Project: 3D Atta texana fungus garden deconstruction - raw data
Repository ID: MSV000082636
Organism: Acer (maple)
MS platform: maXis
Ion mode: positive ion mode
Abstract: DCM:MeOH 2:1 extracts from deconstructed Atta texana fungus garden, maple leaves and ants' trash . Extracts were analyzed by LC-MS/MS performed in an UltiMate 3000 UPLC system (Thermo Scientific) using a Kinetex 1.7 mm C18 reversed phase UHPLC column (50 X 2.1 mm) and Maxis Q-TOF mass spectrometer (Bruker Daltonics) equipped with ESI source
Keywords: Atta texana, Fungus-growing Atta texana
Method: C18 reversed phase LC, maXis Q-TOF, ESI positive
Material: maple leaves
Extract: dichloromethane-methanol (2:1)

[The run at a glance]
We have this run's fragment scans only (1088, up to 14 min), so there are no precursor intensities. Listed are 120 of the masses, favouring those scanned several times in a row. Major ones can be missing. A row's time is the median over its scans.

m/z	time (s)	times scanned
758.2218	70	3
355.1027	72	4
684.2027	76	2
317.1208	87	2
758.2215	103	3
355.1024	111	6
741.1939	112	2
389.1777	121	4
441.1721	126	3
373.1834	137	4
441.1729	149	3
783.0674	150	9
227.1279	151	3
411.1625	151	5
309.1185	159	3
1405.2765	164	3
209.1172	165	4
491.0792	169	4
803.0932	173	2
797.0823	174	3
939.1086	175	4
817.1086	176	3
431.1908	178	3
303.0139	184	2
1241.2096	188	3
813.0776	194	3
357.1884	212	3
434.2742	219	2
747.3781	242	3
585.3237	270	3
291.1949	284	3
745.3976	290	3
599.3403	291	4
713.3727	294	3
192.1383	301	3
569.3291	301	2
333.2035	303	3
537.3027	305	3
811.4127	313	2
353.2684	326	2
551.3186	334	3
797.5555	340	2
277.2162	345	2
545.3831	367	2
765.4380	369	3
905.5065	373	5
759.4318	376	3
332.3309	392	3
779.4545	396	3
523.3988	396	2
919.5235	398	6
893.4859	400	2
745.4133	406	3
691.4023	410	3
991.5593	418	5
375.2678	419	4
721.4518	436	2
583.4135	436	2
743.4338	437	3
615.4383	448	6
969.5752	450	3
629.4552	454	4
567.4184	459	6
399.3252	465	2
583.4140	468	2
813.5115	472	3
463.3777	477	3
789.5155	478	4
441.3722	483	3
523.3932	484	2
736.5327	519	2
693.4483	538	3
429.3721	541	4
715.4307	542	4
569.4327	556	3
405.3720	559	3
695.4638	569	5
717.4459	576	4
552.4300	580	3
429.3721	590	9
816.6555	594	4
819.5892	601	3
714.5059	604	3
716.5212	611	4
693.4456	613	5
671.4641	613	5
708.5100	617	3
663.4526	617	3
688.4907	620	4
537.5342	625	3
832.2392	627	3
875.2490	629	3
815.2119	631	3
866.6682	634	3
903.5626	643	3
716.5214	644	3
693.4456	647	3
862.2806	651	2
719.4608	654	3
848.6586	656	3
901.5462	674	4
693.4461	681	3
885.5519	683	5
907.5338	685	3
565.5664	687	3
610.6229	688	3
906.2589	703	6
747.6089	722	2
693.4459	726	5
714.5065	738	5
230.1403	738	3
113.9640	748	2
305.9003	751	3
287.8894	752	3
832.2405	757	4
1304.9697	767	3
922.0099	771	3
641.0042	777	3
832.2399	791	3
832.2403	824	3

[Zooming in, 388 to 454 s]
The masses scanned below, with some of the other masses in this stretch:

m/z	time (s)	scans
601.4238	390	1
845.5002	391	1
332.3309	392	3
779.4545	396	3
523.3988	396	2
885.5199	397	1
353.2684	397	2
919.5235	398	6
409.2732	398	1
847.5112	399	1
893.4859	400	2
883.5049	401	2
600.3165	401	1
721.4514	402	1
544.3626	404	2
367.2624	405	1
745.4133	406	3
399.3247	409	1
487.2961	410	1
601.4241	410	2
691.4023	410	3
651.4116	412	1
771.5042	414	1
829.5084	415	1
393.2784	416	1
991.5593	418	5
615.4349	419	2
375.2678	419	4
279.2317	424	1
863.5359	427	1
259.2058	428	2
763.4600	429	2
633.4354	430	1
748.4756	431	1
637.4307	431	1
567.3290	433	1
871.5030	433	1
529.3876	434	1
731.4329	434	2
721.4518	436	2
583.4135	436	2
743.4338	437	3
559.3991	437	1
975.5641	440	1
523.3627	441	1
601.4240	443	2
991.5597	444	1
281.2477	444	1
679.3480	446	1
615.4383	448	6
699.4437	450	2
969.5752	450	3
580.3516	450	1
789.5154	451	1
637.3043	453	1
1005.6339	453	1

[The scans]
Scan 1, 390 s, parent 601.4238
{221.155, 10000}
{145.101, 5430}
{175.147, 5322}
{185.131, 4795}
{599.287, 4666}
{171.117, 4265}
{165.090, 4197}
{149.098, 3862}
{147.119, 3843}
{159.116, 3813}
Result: Composition C40H57O4+; not identified further.

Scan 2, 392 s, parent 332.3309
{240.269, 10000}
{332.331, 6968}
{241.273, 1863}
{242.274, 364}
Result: Benzyl-dimethyl-tetradecylammonium, CCCCCCCCCCCCCC[N+](C)(C)Cc1ccccc1 or a close isomer (C23H42N, [M]+). Class: Benzene and substituted derivatives. This scan alone may not settle the call.
Candidates for C23H42N [M]+, with the chance of each: Benzyl-dimethyl-tetradecylammonium, CCCCCCCCCCCCCC[N+](C)(C)Cc1ccccc1, p=42%; benzyl-dodecyl-diethylazanium, CCCCCCCCCCCC[N+](CC)(CC)Cc1ccccc1, p=3%; none of these, p=55%
Fragment ions: 332.331 = C23H42N+ (precursor); 240.269 = C16H34N+ (loss of C7H8)

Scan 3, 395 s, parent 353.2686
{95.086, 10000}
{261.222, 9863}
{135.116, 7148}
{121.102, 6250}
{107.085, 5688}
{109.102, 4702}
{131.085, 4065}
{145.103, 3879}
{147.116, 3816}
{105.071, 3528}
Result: Likely the lipid MG 18:3 (C21H36O4, [M+H]+).
Fragment ions: 261.222 = C18H29O+ (loss of C3H8O3); 147.116 = C11H15+; 135.116 = C10H15+; 131.085 = C10H11+; 121.102 = C9H13+; 109.102 = C8H13+; 107.085 = C8H11+; 105.071 = C8H9+; 95.086 = C7H11+

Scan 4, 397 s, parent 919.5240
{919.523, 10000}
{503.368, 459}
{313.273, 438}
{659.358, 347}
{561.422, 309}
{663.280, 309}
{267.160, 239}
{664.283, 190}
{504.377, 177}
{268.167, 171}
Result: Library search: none. Formula: undetermined.

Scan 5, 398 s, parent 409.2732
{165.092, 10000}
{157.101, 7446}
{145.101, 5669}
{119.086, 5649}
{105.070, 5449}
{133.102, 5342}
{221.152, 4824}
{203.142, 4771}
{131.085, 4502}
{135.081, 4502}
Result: Composition C27H37O3+; not identified further.
Fragment ions: 165.092 = C10H13O2+; 157.101 = C12H13+; 145.101 = C11H13+; 135.081 = C9H11O+; 133.102 = C10H13+; 131.085 = C10H11+; 119.086 = C9H11+; 105.070 = C8H9+

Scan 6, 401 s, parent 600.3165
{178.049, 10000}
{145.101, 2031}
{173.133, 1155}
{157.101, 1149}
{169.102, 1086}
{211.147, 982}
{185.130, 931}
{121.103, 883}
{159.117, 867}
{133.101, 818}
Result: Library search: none. Formula: undetermined. Low-mass fragments fit 173.133 C13H17+, 169.102 C13H13+, 159.117 C12H15+, 157.101 C12H13+, 145.101 C11H13+, 133.101 C10H13+.

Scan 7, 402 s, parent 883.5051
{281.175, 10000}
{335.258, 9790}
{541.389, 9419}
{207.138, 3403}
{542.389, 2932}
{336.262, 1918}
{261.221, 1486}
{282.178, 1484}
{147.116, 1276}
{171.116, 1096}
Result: C46H75O16+; most likely C46H74O16 as [M+H]+. No structure assigned.
Fragment ions: 541.389 = C34H53O5+; 335.258 = C21H35O3+; 281.175 = C16H25O4+; 261.221 = C18H29O+; 207.138 = C13H19O2+; 171.116 = C13H15+

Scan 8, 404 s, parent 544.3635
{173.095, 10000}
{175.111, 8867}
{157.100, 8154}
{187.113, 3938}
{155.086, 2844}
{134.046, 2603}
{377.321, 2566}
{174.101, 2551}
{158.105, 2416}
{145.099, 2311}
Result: Best ion formula, uncertain: C32H50NO6+. This scan alone may not settle the call.

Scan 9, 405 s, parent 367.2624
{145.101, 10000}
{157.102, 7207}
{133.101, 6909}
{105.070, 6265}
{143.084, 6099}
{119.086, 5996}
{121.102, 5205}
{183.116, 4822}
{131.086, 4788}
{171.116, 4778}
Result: Composition C25H35O2+; not identified further. Class: Prenol lipids.
Fragment ions: 171.116 = C13H15+; 157.102 = C12H13+; 145.101 = C11H13+; 133.101 = C10H13+; 131.086 = C10H11+; 121.102 = C9H13+; 119.086 = C9H11+; 105.070 = C8H9+

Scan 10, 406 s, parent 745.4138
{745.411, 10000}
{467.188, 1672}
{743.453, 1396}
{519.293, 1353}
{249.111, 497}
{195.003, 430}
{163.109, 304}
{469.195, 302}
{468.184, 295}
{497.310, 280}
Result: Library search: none. Formula: undetermined.

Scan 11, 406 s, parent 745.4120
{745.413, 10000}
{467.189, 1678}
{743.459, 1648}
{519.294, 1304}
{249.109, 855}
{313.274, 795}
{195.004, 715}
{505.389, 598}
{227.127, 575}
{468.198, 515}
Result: Best ion formula, uncertain: C39H62NaO12+.
Fragment ions: 745.413 = C39H62NaO12+ (precursor); 467.189 = C21H32NaO10+; 313.274 = C19H37O3+; 249.109 = C12H18NaO4+; 227.127 = C10H20NaO4+

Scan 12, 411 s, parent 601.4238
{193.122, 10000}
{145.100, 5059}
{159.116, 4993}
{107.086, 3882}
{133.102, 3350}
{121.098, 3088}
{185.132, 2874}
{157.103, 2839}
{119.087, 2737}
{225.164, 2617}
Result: Composition C40H57O4+; not identified further.

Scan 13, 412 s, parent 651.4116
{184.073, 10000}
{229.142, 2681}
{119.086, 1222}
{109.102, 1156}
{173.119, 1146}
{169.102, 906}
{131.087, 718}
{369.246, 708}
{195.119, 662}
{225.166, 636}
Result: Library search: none. Formula: undetermined. Low-mass fragments fit 169.102 C13H13+, 119.086 C9H11+.

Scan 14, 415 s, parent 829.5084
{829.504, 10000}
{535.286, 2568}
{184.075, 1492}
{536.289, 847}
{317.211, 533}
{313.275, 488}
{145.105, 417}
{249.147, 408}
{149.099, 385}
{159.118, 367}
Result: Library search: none. Formula: undetermined. Low-mass fragments fit 159.118 C12H15+.

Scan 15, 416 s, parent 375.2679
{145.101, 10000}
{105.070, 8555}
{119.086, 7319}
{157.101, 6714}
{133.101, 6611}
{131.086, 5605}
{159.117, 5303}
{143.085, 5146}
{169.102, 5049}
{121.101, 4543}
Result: Best ion formula, uncertain: C27H35O+. This scan alone may not settle the call.
Candidates, with the chance of each: 3-hydroxy-10'-apo-alpha-carotenal, CC(C=CC=O)=CC=CC=C(C)C=CC=C(C)C=CC1C(C)=CC(O)CC1(C)C as [M+H-H2O]+, p=8%; CC(C=CC=O)=CC=CC=C(C)C=CC=C(C)C=CC1C(C)=CC=CC1(C)C as [M+H]+ (in silico), p=5%; none of these, p=87%
Fragment ions: 169.102 = C13H13+; 159.117 = C12H15+; 157.101 = C12H13+; 145.101 = C11H13+; 143.085 = C11H11+; 133.101 = C10H13+; 131.086 = C10H11+; 121.101 = C9H13+; 119.086 = C9H11+; 105.070 = C8H9+

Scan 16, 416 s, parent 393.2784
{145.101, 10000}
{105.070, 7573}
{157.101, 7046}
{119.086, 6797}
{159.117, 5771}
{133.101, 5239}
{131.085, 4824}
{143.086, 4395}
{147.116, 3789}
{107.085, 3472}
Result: Best ion formula, uncertain: C27H37O2+. This ion alone may not settle the call.
Fragment ions: 159.117 = C12H15+; 157.101 = C12H13+; 147.116 = C11H15+; 145.101 = C11H13+; 143.086 = C11H11+; 133.101 = C10H13+; 131.085 = C10H11+; 119.086 = C9H11+; 107.085 = C8H11+; 105.070 = C8H9+

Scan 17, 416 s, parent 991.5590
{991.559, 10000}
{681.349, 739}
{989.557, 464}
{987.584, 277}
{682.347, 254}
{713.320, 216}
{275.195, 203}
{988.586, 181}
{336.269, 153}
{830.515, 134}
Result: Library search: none. Formula: undetermined.

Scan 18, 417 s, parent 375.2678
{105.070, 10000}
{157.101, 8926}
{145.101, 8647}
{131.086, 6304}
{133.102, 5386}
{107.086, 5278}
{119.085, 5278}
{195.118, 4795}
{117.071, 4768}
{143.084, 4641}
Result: Best ion formula, uncertain: C27H35O+. This scan alone may not settle the call.
Candidates, with the chance of each: 3-hydroxy-10'-apo-alpha-carotenal, CC(C=CC=O)=CC=CC=C(C)C=CC=C(C)C=CC1C(C)=CC(O)CC1(C)C as [M+H-H2O]+, p=8%; CC(C=CC=O)=CC=CC=C(C)C=CC=C(C)C=CC1C(C)=CC=CC1(C)C as [M+H]+ (in silico), p=5%; none of these, p=87%
Fragment ions: 157.101 = C12H13+; 145.101 = C11H13+; 131.086 = C10H11+; 119.085 = C9H11+; 117.071 = C9H9+; 107.086 = C8H11+; 105.070 = C8H9+

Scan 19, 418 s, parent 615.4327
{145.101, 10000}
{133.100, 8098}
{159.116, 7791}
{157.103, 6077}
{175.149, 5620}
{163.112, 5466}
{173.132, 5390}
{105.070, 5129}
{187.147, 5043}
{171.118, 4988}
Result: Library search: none. Formula: undetermined. Low-mass fragments fit 171.118 C13H15+, 163.112 C11H15O+, 159.116 C12H15+, 145.101 C11H13+, 105.070 C8H9+.

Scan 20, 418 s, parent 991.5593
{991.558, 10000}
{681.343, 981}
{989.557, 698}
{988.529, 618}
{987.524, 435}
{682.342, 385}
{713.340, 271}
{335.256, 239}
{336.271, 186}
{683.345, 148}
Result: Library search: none. Formula: undetermined.

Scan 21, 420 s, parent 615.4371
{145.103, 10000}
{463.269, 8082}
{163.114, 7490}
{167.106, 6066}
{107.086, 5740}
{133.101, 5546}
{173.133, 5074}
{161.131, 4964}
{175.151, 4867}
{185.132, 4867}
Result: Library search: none. Formula: undetermined. Low-mass fragments fit 173.133 C13H17+, 133.101 C10H13+, 107.086 C8H11+.

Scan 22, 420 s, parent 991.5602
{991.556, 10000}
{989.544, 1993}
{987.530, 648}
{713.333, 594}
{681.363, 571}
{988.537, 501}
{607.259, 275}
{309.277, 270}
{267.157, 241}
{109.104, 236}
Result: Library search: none. Formula: undetermined.

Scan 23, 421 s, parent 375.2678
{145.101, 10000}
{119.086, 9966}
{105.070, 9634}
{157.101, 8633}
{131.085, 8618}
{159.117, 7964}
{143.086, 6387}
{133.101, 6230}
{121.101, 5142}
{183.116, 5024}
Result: Best ion formula, uncertain: C27H35O+. This scan alone may not settle the call.
Candidates, with the chance of each: 3-hydroxy-10'-apo-alpha-carotenal, CC(C=CC=O)=CC=CC=C(C)C=CC=C(C)C=CC1C(C)=CC(O)CC1(C)C as [M+H-H2O]+, p=8%; CC(C=CC=O)=CC=CC=C(C)C=CC=C(C)C=CC1C(C)=CC=CC1(C)C as [M+H]+ (in silico), p=5%; none of these, p=87%
Fragment ions: 183.116 = C14H15+; 159.117 = C12H15+; 157.101 = C12H13+; 145.101 = C11H13+; 143.086 = C11H11+; 133.101 = C10H13+; 131.085 = C10H11+; 121.101 = C9H13+; 119.086 = C9H11+; 105.070 = C8H9+

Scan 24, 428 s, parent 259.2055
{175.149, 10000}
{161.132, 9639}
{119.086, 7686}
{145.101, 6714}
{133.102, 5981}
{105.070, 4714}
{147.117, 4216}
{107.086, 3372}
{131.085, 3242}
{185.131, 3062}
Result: Composition C18H27O+; not identified further.
Fragment ions: 175.149 = C13H19+ (loss of C5H8O); 161.132 = C12H17+ (loss of C6H10O); 147.117 = C11H15+; 145.101 = C11H13+; 133.102 = C10H13+; 119.086 = C9H11+; 107.086 = C8H11+; 105.070 = C8H9+

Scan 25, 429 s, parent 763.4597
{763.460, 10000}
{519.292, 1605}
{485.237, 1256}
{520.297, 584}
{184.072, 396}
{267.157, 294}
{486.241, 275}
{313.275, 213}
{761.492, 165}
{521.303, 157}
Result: C40H68NaO12+; most likely C40H68O12 as [M+Na]+. No structure assigned.
Fragment ions: 763.460 = C40H68NaO12+ (precursor); 519.292 = C27H44NaO8+; 313.275 = C19H37O3+; 267.157 = C13H24NaO4+

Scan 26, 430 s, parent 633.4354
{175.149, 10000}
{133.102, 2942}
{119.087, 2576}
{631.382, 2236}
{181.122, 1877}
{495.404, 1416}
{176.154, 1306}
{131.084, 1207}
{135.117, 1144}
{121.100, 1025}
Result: Best ion formula, uncertain: C37H61O8+.
Fragment ions: 495.404 = C30H55O5+; 181.122 = C11H17O2+; 175.149 = C13H19+; 135.117 = C10H15+; 133.102 = C10H13+

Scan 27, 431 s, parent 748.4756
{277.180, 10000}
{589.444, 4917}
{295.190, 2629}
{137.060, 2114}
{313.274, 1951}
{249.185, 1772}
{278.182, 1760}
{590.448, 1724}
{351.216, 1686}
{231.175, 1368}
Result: Best ion formula, uncertain: C38H71NO11P+.
Fragment ions: 589.444 = C36H61O6+; 351.216 = C20H31O5+; 313.274 = C19H37O3+; 295.190 = C17H27O4+; 277.180 = C17H25O3+; 249.185 = C16H25O2+; 231.175 = C16H23O+; 137.060 = C8H9O2+

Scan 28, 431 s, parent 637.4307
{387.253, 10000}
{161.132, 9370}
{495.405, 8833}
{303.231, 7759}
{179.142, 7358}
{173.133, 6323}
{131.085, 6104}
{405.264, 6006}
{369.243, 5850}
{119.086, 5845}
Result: Best ion formula, uncertain: C36H61O9+.
Fragment ions: 495.405 = C30H55O5+; 405.264 = C24H37O5+; 387.253 = C24H35O4+; 303.231 = C20H31O2+; 173.133 = C13H17+; 161.132 = C12H17+; 131.085 = C10H11+; 119.086 = C9H11+

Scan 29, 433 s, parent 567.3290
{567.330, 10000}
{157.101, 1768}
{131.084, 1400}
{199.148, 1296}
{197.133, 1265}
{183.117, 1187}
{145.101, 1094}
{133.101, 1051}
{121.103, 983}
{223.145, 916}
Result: Best ion formula, uncertain: C32H48NaO7+.
Fragment ions: 567.330 = C32H48NaO7+ (precursor); 199.148 = C15H19+; 197.133 = C15H17+; 183.117 = C14H15+; 157.101 = C12H13+; 145.101 = C11H13+; 133.101 = C10H13+

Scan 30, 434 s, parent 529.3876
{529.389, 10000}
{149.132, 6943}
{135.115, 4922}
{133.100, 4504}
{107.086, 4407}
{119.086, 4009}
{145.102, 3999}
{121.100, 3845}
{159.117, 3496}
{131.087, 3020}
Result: Composition C33H53O5+; not identified further.
Candidates for C33H52O5 [M+H]+, with the chance of each: C=C(CCC(OC=O)C1C(O)CC2(C)C3=C(CCC12C)C1(C)CCC(COC=O)C(C)(C)C1CC3)C(C)C, p=10%; CC(C)CCCC(C)C1CCC2C3CC=C4CC(OC(=O)C5(C)COC(=O)OC5)CCC4(C)C3CCC12C, p=9%; none of these, p=81%
Fragment ions: 529.389 = C33H53O5+ (precursor); 159.117 = C12H15+; 149.132 = C11H17+; 145.102 = C11H13+; 121.100 = C9H13+; 119.086 = C9H11+; 107.086 = C8H11+

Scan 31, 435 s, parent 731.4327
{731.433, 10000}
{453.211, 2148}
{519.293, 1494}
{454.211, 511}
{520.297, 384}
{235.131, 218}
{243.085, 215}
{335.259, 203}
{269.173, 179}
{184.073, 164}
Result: Best ion formula, uncertain: C39H64NaO11+.
Fragment ions: 731.433 = C39H64NaO11+ (precursor); 519.293 = C27H44NaO8+; 335.259 = C21H35O3+; 269.173 = C13H26NaO4+; 243.085 = C9H16NaO6+; 235.131 = C12H20NaO3+

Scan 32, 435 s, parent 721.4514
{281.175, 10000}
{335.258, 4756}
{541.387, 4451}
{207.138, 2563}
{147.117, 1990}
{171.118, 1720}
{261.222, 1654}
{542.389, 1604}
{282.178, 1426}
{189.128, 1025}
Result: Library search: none. Formula: undetermined. Precursor loses C6H12O6 to 541.387. Low-mass fragments fit 171.118 C13H15+, 147.117 C11H15+.

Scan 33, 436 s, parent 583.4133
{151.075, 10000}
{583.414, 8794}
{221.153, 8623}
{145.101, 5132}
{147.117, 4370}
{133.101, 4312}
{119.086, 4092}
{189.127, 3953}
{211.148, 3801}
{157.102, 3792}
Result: Composition C40H55O3+; not identified further. Class: Prenol lipids.
Fragment ions: 583.414 = C40H55O3+ (precursor); 221.153 = C14H21O2+; 211.148 = C16H19+; 189.127 = C13H17O+; 157.102 = C12H13+; 151.075 = C9H11O2+; 147.117 = C11H15+; 145.101 = C11H13+; 133.101 = C10H13+; 119.086 = C9H11+

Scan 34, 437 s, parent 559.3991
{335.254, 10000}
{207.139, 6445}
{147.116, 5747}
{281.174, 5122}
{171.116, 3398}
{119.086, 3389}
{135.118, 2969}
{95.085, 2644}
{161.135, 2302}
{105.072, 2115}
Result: Best ion formula, uncertain: C34H55O6+. This scan alone may not settle the call.

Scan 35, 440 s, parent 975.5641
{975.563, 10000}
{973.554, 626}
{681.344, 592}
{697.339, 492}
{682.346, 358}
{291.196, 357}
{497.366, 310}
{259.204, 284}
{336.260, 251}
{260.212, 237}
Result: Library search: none. Formula: undetermined.

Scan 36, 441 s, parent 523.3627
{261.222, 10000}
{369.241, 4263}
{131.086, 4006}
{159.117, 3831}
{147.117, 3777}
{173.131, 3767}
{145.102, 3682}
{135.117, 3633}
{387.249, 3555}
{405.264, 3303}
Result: Best ion formula, uncertain: C30H51O7+.
Fragment ions: 405.264 = C24H37O5+; 261.222 = C18H29O+; 159.117 = C12H15+; 147.117 = C11H15+; 145.102 = C11H13+; 135.117 = C10H15+; 131.086 = C10H11+

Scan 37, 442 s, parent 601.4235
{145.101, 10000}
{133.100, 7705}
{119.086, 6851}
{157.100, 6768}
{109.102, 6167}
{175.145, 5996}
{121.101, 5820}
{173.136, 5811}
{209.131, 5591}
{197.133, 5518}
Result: Composition C40H57O4+; not identified further. This scan alone may not settle the call.
Candidates for C40H56O4 [M+H]+, with the chance of each: 9'-cis-neoxanthin, CC(C=C=C1C(C)(C)CC(O)CC1(C)O)=CC=CC(C)=CC=CC=C(C)C=CC=C(C)C=CC12OC1(C)CC(O)CC2(C)C, p=22%; Nostoxanthin, CC(C=CC=C(C)C=CC1=C(C)CC(O)C(O)C1(C)C)=CC=CC=C(C)C=CC=C(C)C=CC1=C(C)CC(O)C(O)C1(C)C, p=4%; luteoxanthin, CC(C=CC=C(C)C=CC12OC1(C)CC(O)CC2(C)C)=CC=CC=C(C)C=CC=C(C)C1C=C2C(C)(C)CC(O)CC2(C)O1, p=3%; none of these, p=71%
Fragment ions: 197.133 = C15H17+; 145.101 = C11H13+; 121.101 = C9H13+; 119.086 = C9H11+; 109.102 = C8H13+

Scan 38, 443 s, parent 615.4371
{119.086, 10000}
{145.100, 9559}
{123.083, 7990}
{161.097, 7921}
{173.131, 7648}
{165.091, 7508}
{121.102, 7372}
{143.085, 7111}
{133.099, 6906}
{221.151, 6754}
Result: Best ion formula, uncertain: C41H59O4+. This scan alone may not settle the call.

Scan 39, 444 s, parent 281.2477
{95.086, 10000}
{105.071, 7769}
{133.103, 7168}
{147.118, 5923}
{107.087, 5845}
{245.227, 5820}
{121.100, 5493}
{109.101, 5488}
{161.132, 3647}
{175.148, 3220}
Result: A weak lead: FA 18:2, C18H32O2, [M+H]+. This scan alone may not settle the call.
Fragment ions: 245.227 = C18H29+ (loss of 2 H2O); 147.118 = C11H15+; 121.100 = C9H13+; 109.101 = C8H13+; 107.087 = C8H11+; 105.071 = C8H9+; 95.086 = C7H11+

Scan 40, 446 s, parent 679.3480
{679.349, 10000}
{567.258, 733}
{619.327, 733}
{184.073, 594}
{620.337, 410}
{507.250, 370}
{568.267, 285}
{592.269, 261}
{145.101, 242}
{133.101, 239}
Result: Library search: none. Formula: undetermined. Precursor loses C2H4O2 to 619.327. Low-mass fragments fit 145.101 C11H13+, 133.101 C10H13+.

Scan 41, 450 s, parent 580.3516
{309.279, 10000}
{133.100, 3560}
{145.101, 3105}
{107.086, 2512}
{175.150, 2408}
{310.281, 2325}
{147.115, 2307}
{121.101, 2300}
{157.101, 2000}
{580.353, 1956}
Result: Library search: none. Formula: undetermined. Low-mass fragments fit 157.101 C12H13+, 145.101 C11H13+, 121.101 C9H13+, 107.086 C8H11+.

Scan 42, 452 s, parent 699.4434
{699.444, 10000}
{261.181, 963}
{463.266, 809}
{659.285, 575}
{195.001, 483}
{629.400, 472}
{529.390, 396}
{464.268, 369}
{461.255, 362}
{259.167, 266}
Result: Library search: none. Formula: undetermined.

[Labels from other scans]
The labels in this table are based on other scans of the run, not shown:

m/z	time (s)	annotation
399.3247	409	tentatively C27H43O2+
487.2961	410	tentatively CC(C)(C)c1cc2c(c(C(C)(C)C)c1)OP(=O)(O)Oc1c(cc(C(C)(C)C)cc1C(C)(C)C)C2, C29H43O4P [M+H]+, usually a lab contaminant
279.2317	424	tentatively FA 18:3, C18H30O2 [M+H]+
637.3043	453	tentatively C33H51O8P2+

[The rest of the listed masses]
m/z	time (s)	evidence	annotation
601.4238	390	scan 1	probably C40H57O4+
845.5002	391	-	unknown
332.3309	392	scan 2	likely Benzyl-dimethyl-tetradecylammonium or an isomer, C23H42N [M]+, usually a lab contaminant
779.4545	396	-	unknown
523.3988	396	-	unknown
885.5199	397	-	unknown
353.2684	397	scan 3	likely MG 18:3, C21H36O4 [M+H]+
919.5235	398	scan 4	unknown
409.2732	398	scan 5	C27H37O3+
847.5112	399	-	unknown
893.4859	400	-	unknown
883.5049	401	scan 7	probably C46H74O16 [M+H]+
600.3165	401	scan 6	unknown
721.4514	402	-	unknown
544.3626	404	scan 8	tentatively C32H50NO6+
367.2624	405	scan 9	C25H35O2+
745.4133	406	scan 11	tentatively C39H62NaO12+
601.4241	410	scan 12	probably C40H57O4+
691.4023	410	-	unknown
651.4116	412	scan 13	unknown
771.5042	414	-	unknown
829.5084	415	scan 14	unknown
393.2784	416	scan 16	tentatively C27H37O2+
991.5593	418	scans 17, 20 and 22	unknown
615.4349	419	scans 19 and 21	unknown
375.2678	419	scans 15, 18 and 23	tentatively C27H35O+
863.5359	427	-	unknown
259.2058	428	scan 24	C18H27O+
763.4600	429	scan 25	probably C40H68O12 [M+Na]+
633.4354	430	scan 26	tentatively C37H61O8+
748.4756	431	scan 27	tentatively C38H71NO11P+
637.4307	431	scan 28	tentatively C36H61O9+
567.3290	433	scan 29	tentatively C32H48NaO7+
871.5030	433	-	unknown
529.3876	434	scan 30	C33H53O5+
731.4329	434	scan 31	tentatively C39H64NaO11+
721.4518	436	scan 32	unknown
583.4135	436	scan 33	C40H55O3+
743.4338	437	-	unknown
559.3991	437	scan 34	tentatively C34H55O6+
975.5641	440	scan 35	unknown
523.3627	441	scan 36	tentatively C30H51O7+
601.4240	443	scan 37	probably C40H57O4+
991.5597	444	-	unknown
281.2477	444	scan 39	tentatively FA 18:2, C18H32O2 [M+H]+
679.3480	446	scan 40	unknown
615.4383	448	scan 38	tentatively C41H59O4+
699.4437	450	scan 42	unknown
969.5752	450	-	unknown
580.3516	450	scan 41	unknown
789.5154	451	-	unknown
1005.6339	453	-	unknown